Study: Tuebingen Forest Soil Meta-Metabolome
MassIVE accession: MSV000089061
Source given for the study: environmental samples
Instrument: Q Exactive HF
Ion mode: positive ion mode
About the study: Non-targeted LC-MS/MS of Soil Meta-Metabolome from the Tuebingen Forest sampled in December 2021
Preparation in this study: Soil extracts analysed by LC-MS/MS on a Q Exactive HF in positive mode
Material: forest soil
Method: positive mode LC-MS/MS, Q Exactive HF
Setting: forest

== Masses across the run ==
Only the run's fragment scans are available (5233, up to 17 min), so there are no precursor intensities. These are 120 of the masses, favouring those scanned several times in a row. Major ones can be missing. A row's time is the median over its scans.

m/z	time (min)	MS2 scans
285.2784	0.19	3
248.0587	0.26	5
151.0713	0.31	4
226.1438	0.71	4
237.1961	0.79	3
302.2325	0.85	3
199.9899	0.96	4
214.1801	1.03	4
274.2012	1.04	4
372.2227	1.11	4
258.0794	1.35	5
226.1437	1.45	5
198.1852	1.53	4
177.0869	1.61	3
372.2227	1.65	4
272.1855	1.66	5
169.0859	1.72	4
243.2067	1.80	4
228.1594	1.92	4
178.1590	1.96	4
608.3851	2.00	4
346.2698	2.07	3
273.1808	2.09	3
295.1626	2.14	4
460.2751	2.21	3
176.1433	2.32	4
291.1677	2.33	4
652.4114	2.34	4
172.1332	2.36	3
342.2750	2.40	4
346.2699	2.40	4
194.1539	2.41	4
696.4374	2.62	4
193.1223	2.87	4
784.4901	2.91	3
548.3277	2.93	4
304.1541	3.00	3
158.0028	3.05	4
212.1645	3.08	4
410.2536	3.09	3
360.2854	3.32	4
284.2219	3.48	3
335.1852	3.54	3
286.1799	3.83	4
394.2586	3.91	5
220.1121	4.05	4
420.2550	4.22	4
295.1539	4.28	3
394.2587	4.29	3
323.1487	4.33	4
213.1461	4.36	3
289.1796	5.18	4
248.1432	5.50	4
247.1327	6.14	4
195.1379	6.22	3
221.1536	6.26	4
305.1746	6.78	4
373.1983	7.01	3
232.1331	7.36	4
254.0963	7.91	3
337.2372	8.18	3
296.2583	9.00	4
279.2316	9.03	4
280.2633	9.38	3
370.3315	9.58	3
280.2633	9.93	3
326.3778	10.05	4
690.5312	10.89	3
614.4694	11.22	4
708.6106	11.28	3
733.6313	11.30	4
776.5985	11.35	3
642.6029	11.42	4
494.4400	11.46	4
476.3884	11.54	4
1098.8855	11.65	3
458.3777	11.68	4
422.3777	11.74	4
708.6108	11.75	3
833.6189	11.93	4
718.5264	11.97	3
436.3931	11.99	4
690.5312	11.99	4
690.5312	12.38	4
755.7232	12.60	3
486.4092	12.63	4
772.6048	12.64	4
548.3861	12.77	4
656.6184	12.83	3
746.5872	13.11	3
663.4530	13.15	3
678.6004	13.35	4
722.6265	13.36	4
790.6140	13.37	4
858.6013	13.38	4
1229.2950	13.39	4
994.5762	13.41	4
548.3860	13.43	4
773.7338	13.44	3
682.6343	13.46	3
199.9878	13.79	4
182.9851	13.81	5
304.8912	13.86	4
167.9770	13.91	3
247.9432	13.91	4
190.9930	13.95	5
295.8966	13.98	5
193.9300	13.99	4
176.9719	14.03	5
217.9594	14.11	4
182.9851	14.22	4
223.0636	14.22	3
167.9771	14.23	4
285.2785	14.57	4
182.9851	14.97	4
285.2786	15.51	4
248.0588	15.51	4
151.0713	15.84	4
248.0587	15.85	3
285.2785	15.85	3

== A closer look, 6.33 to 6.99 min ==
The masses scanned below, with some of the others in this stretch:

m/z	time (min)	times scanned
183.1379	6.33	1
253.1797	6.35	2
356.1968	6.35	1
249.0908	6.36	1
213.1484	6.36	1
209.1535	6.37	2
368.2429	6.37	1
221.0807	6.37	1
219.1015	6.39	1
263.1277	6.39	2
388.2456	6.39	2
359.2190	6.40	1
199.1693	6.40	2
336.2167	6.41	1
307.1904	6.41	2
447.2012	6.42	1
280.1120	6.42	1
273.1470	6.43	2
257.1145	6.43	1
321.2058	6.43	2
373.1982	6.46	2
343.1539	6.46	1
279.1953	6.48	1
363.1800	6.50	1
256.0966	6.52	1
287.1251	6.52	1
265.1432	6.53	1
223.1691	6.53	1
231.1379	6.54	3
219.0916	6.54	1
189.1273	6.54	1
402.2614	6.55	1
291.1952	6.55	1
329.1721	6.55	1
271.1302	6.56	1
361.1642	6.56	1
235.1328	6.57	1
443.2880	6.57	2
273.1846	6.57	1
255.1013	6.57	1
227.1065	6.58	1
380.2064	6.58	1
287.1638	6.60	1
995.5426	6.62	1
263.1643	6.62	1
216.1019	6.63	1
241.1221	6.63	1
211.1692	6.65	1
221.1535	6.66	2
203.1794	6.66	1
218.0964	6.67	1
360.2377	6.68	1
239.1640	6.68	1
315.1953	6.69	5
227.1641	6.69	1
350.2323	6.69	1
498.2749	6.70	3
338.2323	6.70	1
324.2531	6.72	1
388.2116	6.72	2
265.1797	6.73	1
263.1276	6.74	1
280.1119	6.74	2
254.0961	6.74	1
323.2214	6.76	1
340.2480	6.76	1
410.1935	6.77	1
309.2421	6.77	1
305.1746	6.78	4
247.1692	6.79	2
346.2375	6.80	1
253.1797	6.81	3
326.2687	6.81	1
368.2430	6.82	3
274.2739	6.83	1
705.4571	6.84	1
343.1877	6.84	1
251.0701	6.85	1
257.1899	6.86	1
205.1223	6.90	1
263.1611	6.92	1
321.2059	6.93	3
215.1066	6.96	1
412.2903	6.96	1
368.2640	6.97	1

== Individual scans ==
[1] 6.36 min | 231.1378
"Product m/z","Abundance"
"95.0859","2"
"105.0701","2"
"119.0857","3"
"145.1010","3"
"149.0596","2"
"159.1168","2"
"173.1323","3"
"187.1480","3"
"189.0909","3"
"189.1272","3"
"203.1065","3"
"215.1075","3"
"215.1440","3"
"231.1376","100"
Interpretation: The ion is C15H19O2+.
Peaks: 231.1376 = C15H19O2+ (precursor); 215.1075 = C14H15O2+; 203.1065 = C13H15O2+; 189.1272 = C13H17O+; 189.0909 = C12H13O2+; 187.1480 = C14H19+; 173.1323 = C13H17+; 149.0596 = C9H9O2+; 119.0857 = C9H11+; 105.0701 = C8H9+; 95.0859 = C7H11+

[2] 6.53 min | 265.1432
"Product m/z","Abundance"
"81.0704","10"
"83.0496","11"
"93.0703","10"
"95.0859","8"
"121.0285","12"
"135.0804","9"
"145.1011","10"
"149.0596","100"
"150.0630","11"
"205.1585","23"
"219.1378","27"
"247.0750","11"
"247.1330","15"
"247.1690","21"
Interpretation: The ion is C15H21O4+. Likely class: Organooxygen compounds.
Peaks: 247.1330 = C15H19O3+; 219.1378 = C14H19O2+; 149.0596 = C9H9O2+; 135.0804 = C9H11O+; 121.0285 = C7H5O2+; 95.0859 = C7H11+; 93.0703 = C7H9+; 83.0496 = C5H7O+; 81.0704 = C6H9+

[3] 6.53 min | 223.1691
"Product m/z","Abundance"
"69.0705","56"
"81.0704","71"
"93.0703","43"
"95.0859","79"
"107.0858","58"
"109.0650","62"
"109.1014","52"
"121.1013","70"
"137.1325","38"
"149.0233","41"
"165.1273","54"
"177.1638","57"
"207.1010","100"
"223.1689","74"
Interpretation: Ion C14H23O2+, likely [M+H]+ of C14H22O2; structure open.
Peaks: 223.1689 = C14H23O2+ (precursor); 177.1638 = C13H21+; 165.1273 = C11H17O+; 137.1325 = C10H17+; 109.1014 = C8H13+; 109.0650 = C7H9O+; 107.0858 = C8H11+; 95.0859 = C7H11+; 93.0703 = C7H9+; 81.0704 = C6H9+; 69.0705 = C5H9+

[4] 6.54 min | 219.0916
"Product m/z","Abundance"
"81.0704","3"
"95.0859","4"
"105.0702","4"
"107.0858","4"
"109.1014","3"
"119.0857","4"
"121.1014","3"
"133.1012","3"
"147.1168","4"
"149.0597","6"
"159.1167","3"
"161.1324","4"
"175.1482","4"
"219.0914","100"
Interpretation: Small ions: 109.1014 C8H13+, 107.0858 C8H11+, 95.0859 C7H11+, 81.0704 C6H9+.

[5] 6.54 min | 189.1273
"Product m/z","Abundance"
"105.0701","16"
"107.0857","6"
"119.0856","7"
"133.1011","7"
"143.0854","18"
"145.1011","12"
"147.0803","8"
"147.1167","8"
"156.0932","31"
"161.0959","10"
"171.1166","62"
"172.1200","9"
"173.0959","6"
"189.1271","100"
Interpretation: The ion is C13H17O+.
Peaks: 189.1271 = C13H17O+ (precursor); 173.0959 = C12H13O+; 171.1166 = C13H15+; 161.0959 = C11H13O+; 156.0932 = C12H12+•; 147.0803 = C10H11O+; 143.0854 = C11H11+; 119.0856 = C9H11+; 107.0857 = C8H11+; 105.0701 = C8H9+

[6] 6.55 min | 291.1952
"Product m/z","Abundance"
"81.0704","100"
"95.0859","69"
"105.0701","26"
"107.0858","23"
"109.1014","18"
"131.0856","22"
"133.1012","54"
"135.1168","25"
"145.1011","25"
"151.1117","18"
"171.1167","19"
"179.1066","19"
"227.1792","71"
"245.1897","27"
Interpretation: The ion is C18H27O3+.
Peaks: 245.1897 = C17H25O+; 227.1792 = C17H23+; 179.1066 = C11H15O2+; 171.1167 = C13H15+; 151.1117 = C10H15O+; 135.1168 = C10H15+; 109.1014 = C8H13+; 107.0858 = C8H11+; 105.0701 = C8H9+; 95.0859 = C7H11+; 81.0704 = C6H9+

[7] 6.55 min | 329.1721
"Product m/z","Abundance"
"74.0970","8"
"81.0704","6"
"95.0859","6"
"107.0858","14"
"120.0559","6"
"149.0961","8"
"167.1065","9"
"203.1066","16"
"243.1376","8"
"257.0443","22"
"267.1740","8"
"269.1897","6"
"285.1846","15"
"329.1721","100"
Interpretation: Ion C18H26NaO4+, likely [M+Na]+ of C18H26O4; structure open.
Peaks: 329.1721 = C18H26NaO4+ (precursor); 243.1376 = C16H19O2+; 203.1066 = C13H15O2+; 167.1065 = C10H15O2+; 149.0961 = C10H13O+; 107.0858 = C8H11+; 95.0859 = C7H11+; 81.0704 = C6H9+

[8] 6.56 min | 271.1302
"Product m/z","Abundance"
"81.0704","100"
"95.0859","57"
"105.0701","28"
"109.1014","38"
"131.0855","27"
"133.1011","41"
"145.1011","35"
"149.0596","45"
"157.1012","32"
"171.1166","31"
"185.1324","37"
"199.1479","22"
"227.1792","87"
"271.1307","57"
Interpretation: Tentative composition C15H20NaO3+.
Peaks: 271.1307 = C15H20NaO3+ (precursor); 185.1324 = C14H17+; 171.1166 = C13H15+; 157.1012 = C12H13+; 149.0596 = C9H9O2+; 109.1014 = C8H13+; 105.0701 = C8H9+; 95.0859 = C7H11+; 81.0704 = C6H9+

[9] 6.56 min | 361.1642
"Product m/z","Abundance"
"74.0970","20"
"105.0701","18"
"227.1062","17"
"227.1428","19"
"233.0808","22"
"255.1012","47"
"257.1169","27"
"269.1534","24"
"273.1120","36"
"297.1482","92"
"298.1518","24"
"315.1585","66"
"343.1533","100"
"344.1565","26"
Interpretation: Ion C20H25O6+, likely [M+H]+ of C20H24O6; structure open.
Peaks: 297.1482 = C19H21O3+; 273.1120 = C16H17O4+; 269.1534 = C18H21O2+; 257.1169 = C16H17O3+; 255.1012 = C16H15O3+; 233.0808 = C13H13O4+; 227.1428 = C16H19O+; 227.1062 = C15H15O2+; 105.0701 = C8H9+

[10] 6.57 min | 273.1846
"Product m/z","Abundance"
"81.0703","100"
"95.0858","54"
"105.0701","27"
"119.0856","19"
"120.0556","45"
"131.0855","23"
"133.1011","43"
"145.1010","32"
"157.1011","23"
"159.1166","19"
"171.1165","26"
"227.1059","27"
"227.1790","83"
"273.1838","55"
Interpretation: The ion is C18H25O2+.
Peaks: 273.1838 = C18H25O2+ (precursor); 227.1790 = C17H23+; 171.1165 = C13H15+; 157.1011 = C12H13+; 119.0856 = C9H11+; 105.0701 = C8H9+; 95.0858 = C7H11+; 81.0703 = C6H9+

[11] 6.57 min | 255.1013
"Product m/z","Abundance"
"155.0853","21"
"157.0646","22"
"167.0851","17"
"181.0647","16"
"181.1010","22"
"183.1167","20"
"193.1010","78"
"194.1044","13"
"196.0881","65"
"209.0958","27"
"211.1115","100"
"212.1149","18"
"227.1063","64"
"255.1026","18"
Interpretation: The ion is C16H15O3+.
Peaks: 255.1026 = C16H15O3+ (precursor); 227.1063 = C15H15O2+; 211.1115 = C15H15O+; 209.0958 = C15H13O+; 196.0881 = C14H12O+•; 193.1010 = C15H13+; 183.1167 = C14H15+; 181.1010 = C14H13+; 181.0647 = C13H9O+; 167.0851 = C13H11+; 157.0646 = C11H9O+; 155.0853 = C12H11+

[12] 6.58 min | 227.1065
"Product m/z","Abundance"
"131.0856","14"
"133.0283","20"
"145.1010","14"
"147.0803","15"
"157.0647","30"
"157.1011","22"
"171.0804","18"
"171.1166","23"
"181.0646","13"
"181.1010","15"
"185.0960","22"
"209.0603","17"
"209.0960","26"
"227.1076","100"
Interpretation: The ion is C15H15O2+.
Peaks: 227.1076 = C15H15O2+ (precursor); 209.0960 = C15H13O+; 185.0960 = C13H13O+; 181.1010 = C14H13+; 181.0646 = C13H9O+; 171.1166 = C13H15+; 171.0804 = C12H11O+; 157.1011 = C12H13+; 157.0647 = C11H9O+; 147.0803 = C10H11O+; 133.0283 = C8H5O2+

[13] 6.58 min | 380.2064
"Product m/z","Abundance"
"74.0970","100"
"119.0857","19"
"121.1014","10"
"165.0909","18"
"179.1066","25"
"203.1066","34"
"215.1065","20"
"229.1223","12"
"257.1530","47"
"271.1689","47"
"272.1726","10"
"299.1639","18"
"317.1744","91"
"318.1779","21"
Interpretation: The ion is C20H30NO6+.
Peaks: 317.1744 = C19H25O4+; 299.1639 = C19H23O3+; 271.1689 = C18H23O2+; 257.1530 = C17H21O2+; 229.1223 = C15H17O2+; 215.1065 = C14H15O2+; 203.1066 = C13H15O2+; 179.1066 = C11H15O2+; 165.0909 = C10H13O2+; 119.0857 = C9H11+

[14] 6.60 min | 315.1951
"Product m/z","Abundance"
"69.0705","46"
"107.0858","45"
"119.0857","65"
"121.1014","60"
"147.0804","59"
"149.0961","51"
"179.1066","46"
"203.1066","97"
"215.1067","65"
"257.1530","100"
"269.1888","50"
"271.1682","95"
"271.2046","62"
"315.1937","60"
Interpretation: Small ions: 149.0961 C10H13O+, 119.0857 C9H11+, 107.0858 C8H11+.

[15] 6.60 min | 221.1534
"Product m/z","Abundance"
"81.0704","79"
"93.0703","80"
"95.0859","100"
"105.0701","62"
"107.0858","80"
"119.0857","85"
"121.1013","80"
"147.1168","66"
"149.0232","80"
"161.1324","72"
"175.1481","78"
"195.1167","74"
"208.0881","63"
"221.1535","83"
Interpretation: The ion is C14H21O2+.
Peaks: 221.1535 = C14H21O2+ (precursor); 175.1481 = C13H19+; 161.1324 = C12H17+; 119.0857 = C9H11+; 107.0858 = C8H11+; 105.0701 = C8H9+; 95.0859 = C7H11+; 93.0703 = C7H9+; 81.0704 = C6H9+

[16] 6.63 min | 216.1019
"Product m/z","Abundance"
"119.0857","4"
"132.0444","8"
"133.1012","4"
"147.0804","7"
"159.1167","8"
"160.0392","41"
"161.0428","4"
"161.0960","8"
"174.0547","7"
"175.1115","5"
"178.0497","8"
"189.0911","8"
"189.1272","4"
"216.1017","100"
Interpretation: Tentative composition C13H14NO2+.
Peaks: 216.1017 = C13H14NO2+ (precursor); 189.0911 = C12H13O2+; 174.0547 = C10H8NO2+; 161.0960 = C11H13O+; 160.0392 = C9H6NO2+; 147.0804 = C10H11O+; 132.0444 = C8H6NO+; 119.0857 = C9H11+

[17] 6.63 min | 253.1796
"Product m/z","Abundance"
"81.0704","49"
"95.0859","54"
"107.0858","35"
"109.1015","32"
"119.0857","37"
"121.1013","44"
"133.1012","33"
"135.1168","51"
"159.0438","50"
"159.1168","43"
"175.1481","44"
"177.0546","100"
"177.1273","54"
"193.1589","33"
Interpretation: Ion C15H25O3+, likely [M+H]+ of C15H24O3; structure open.
Peaks: 193.1589 = C13H21O+; 177.1273 = C12H17O+; 175.1481 = C13H19+; 135.1168 = C10H15+; 119.0857 = C9H11+; 109.1015 = C8H13+; 107.0858 = C8H11+; 95.0859 = C7H11+; 81.0704 = C6H9+
Possible structures for C15H24O3 [M+H]+ (probability): 6% CC1CCC2C(C)(C)OC3OC4(C)CCC1C32O4; 4% 3,4-Seco-3-oxobisabol-10-ene-4,1-olide, CC(=O)CC1OC(=O)CC1C(C)CCC=C(C)C; 4% 7-methylidene-10-oxo-4-propan-2-ylundec-5-enoic acid, C=C(C=CC(CCC(=O)O)C(C)C)CCC(C)=O; 86% other

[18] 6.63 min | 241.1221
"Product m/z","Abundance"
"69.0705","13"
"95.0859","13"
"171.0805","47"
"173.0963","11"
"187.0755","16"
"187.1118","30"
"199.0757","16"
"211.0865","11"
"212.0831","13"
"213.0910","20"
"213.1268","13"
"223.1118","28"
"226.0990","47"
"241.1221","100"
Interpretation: The ion is C16H17O2+.
Peaks: 241.1221 = C16H17O2+ (precursor); 226.0990 = C15H14O2+•; 223.1118 = C16H15O+; 213.1268 = C15H17O+; 213.0910 = C14H13O2+; 212.0831 = C14H12O2+•; 199.0757 = C13H11O2+; 187.1118 = C13H15O+; 187.0755 = C12H11O2+; 173.0963 = C12H13O+; 171.0805 = C12H11O+; 95.0859 = C7H11+; 69.0705 = C5H9+

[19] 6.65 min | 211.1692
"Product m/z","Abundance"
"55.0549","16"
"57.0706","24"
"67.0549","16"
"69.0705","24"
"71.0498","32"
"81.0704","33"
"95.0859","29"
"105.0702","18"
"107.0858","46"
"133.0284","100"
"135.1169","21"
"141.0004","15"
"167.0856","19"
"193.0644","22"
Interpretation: Ion C13H23O2+, likely [M+H]+ of C13H22O2; structure open.
Peaks: 135.1169 = C10H15+; 107.0858 = C8H11+; 105.0702 = C8H9+; 95.0859 = C7H11+; 81.0704 = C6H9+; 71.0498 = C4H7O+; 69.0705 = C5H9+; 67.0549 = C5H7+; 57.0706 = C4H9+; 55.0549 = C4H7+

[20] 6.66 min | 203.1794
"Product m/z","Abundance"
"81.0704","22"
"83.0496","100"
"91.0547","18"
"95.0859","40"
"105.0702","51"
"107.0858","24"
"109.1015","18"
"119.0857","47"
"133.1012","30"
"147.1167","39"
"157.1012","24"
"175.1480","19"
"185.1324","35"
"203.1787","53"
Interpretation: The ion is C15H23+.
Peaks: 203.1787 = C15H23+ (precursor); 175.1480 = C13H19+; 119.0857 = C9H11+; 109.1015 = C8H13+; 107.0858 = C8H11+; 105.0702 = C8H9+; 95.0859 = C7H11+; 91.0547 = C7H7+; 81.0704 = C6H9+

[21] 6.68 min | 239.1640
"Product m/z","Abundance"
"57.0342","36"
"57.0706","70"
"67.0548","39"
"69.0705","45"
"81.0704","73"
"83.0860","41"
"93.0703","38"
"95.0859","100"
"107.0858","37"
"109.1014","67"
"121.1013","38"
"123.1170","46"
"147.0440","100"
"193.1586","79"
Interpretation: The ion is C14H23O3+.
Peaks: 193.1586 = C13H21O+; 123.1170 = C9H15+; 109.1014 = C8H13+; 107.0858 = C8H11+; 95.0859 = C7H11+; 93.0703 = C7H9+; 83.0860 = C6H11+; 81.0704 = C6H9+; 69.0705 = C5H9+; 67.0548 = C5H7+; 57.0706 = C4H9+; 57.0342 = C3H5O+

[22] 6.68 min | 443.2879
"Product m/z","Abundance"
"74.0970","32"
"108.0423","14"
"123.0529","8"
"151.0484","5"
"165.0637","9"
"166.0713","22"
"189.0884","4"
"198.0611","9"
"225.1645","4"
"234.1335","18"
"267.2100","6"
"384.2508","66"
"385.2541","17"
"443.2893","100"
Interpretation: Small ions: 74.0970 C4H12N+. Ranked ion formulas (unconfirmed): C19H44N2O7P+ 0.25.

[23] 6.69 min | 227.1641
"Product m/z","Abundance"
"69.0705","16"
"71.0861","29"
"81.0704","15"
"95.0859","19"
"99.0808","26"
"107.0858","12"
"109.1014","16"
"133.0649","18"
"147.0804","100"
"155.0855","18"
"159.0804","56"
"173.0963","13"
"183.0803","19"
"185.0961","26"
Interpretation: The ion is C13H23O3+.
Peaks: 147.0804 = C10H11O+; 109.1014 = C8H13+; 107.0858 = C8H11+; 99.0808 = C6H11O+; 95.0859 = C7H11+; 81.0704 = C6H9+; 71.0861 = C5H11+; 69.0705 = C5H9+

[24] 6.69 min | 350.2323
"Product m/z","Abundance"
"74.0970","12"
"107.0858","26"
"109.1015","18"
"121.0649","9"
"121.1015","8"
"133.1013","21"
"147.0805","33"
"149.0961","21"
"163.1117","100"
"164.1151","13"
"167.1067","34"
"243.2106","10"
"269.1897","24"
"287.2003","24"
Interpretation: The ion is C20H32NO4+.
Peaks: 287.2003 = C19H27O2+; 269.1897 = C19H25O+; 243.2106 = C18H27+; 167.1067 = C10H15O2+; 163.1117 = C11H15O+; 149.0961 = C10H13O+; 147.0805 = C10H11O+; 121.0649 = C8H9O+; 109.1015 = C8H13+; 107.0858 = C8H11+

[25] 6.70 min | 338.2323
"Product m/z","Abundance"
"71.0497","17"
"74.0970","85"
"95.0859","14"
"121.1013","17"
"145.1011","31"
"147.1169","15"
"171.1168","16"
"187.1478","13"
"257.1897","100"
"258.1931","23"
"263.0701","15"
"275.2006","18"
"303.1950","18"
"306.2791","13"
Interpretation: The ion is C19H32NO4+.
Peaks: 303.1950 = C19H27O3+; 275.2006 = C18H27O2+; 257.1897 = C18H25O+; 187.1478 = C14H19+; 171.1168 = C13H15+; 95.0859 = C7H11+; 71.0497 = C4H7O+

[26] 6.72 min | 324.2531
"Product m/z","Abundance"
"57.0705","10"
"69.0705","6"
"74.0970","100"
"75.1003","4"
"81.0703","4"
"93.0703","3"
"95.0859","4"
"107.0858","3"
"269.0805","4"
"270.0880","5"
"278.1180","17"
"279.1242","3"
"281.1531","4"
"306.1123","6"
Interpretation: The ion is C19H34NO3+.
Peaks: 95.0859 = C7H11+; 81.0703 = C6H9+; 69.0705 = C5H9+; 57.0705 = C4H9+

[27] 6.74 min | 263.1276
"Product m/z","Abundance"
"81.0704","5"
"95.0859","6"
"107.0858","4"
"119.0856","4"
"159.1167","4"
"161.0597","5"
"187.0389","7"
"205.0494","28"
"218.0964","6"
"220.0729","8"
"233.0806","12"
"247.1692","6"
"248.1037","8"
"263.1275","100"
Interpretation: Ion C15H19O4+, likely [M+H]+ of C15H18O4; structure open.
Peaks: 263.1275 = C15H19O4+ (precursor); 248.1037 = C14H16O4+•; 233.0806 = C13H13O4+; 220.0729 = C12H12O4+•; 205.0494 = C11H9O4+; 161.0597 = C10H9O2+; 119.0856 = C9H11+; 107.0858 = C8H11+; 95.0859 = C7H11+; 81.0704 = C6H9+

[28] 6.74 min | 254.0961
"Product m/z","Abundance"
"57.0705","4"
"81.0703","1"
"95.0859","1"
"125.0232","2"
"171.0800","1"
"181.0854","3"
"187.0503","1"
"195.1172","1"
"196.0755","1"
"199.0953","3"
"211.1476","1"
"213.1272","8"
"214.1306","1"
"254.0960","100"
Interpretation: Small ions: 95.0859 C7H11+, 81.0703 C6H9+.

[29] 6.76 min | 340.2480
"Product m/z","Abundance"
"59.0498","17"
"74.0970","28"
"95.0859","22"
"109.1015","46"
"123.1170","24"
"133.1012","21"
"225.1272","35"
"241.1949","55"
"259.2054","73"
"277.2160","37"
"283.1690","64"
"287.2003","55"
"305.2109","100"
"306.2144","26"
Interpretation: The ion is C19H34NO4+.
Peaks: 305.2109 = C19H29O3+; 287.2003 = C19H27O2+; 277.2160 = C18H29O2+; 259.2054 = C18H27O+; 241.1949 = C18H25+; 123.1170 = C9H15+; 109.1015 = C8H13+; 95.0859 = C7H11+; 59.0498 = C3H7O+

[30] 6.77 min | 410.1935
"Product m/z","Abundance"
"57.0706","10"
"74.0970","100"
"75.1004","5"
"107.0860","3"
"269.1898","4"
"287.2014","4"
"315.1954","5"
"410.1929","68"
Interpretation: Tentative composition C22H29NNaO5+.
Peaks: 410.1929 = C22H29NNaO5+ (precursor); 315.1954 = C20H27O3+; 74.0970 = C4H12N+; 57.0706 = C4H9+

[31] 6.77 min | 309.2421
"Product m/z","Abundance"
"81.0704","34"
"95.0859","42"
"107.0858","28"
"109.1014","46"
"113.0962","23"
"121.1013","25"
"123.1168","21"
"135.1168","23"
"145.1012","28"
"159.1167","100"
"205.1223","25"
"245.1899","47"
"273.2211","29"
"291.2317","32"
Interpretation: Ion C19H33O3+, likely [M+H]+ of C19H32O3; structure open.
Peaks: 291.2317 = C19H31O2+; 273.2211 = C19H29O+; 245.1899 = C17H25O+; 135.1168 = C10H15+; 123.1168 = C9H15+; 113.0962 = C7H13O+; 109.1014 = C8H13+; 107.0858 = C8H11+; 95.0859 = C7H11+; 81.0704 = C6H9+

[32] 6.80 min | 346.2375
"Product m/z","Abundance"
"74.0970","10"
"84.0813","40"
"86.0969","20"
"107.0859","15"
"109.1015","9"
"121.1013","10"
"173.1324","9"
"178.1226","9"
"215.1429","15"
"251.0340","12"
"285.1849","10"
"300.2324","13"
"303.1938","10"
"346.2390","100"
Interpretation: The ion is C21H32NO3+.
Peaks: 346.2390 = C21H32NO3+ (precursor); 300.2324 = C20H30NO+; 285.1849 = C19H25O2+; 215.1429 = C15H19O+; 178.1226 = C11H16NO+; 173.1324 = C13H17+; 109.1015 = C8H13+; 107.0859 = C8H11+; 86.0969 = C5H12N+; 84.0813 = C5H10N+; 74.0970 = C4H12N+

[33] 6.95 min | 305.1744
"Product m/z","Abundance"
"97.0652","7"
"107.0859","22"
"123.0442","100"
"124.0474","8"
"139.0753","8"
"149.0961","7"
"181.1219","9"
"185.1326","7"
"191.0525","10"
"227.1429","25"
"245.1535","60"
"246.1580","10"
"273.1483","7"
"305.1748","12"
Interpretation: The ion is C18H25O4+.
Peaks: 305.1748 = C18H25O4+ (precursor); 273.1483 = C17H21O3+; 245.1535 = C16H21O2+; 227.1429 = C16H19O+; 185.1326 = C14H17+; 181.1219 = C11H17O2+; 149.0961 = C10H13O+; 139.0753 = C8H11O2+; 123.0442 = C7H7O2+; 107.0859 = C8H11+; 97.0652 = C6H9O+

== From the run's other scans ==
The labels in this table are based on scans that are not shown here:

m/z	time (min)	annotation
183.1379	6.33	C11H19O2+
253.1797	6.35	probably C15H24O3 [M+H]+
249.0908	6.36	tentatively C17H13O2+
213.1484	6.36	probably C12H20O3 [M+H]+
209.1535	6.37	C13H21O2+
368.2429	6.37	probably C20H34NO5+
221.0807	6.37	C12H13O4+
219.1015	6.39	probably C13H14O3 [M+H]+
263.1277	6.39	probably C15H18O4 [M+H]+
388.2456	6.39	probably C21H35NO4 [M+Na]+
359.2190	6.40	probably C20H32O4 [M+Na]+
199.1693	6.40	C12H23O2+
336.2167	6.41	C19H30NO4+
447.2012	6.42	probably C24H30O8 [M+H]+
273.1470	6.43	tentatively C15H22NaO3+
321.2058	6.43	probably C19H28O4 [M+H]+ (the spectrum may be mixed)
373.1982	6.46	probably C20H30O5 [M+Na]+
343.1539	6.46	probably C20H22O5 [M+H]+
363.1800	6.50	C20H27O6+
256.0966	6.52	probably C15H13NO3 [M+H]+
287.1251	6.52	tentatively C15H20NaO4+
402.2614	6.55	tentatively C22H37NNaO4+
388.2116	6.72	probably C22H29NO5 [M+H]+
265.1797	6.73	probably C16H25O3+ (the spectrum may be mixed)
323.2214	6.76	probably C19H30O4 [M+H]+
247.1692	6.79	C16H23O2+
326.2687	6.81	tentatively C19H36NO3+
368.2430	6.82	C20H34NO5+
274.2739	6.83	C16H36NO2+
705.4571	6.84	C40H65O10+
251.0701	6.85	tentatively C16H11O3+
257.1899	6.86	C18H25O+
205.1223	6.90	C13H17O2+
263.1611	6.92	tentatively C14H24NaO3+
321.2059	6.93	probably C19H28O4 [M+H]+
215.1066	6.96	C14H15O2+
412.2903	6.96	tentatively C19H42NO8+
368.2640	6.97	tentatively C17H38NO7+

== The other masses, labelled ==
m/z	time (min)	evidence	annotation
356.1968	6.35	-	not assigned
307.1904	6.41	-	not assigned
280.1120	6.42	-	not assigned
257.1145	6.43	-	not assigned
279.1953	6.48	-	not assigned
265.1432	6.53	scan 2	C15H21O4+
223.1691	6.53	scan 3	probably C14H22O2 [M+H]+
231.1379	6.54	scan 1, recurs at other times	C15H19O2+ (perhaps background, or a peak's tail)
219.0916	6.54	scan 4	not assigned
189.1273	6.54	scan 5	C13H17O+
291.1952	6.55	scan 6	C18H27O3+
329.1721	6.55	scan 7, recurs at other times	probably C18H26O4 [M+Na]+ (perhaps background, or a peak's tail)
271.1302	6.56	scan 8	tentatively C15H20NaO3+
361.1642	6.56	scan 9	probably C20H24O6 [M+H]+
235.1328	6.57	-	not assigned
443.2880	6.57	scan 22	not assigned
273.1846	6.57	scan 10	C18H25O2+
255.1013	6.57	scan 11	C16H15O3+
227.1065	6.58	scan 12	C15H15O2+
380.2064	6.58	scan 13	C20H30NO6+
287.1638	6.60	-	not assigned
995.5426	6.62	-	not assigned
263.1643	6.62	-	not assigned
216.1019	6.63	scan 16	tentatively C13H14NO2+
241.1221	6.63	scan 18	C16H17O2+
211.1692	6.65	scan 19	probably C13H22O2 [M+H]+
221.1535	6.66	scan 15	C14H21O2+
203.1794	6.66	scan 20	C15H23+
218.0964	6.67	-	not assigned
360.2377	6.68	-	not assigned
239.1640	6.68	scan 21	C14H23O3+
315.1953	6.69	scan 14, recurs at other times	not assigned (perhaps background, or a peak's tail)
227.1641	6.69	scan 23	C13H23O3+
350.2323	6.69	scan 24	C20H32NO4+
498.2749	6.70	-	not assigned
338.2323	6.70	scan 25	C19H32NO4+
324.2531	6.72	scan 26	C19H34NO3+
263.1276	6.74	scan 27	probably C15H18O4 [M+H]+
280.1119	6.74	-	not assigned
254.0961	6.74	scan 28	not assigned
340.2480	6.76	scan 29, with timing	probably [M+NH4]+ of the molecule that gives 323.2214 (C19H30O4)
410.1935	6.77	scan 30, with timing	probably [M+Na]+ of the molecule that gives 388.2116 (C22H29NO5)
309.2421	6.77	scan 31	probably C19H32O3 [M+H]+
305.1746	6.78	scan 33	C18H25O4+
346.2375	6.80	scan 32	C21H32NO3+
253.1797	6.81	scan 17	probably C15H24O3 [M+H]+
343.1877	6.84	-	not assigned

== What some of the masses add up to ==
- At 6.72 min, 2 masses probably come from one molecule, C22H29NO5: 388.2116 [M+H]+ and 410.1935 [M+Na]+.
- At 6.76 min, 2 masses probably come from one molecule, C19H30O4: 323.2214 [M+H]+ and 340.2480 [M+NH4]+.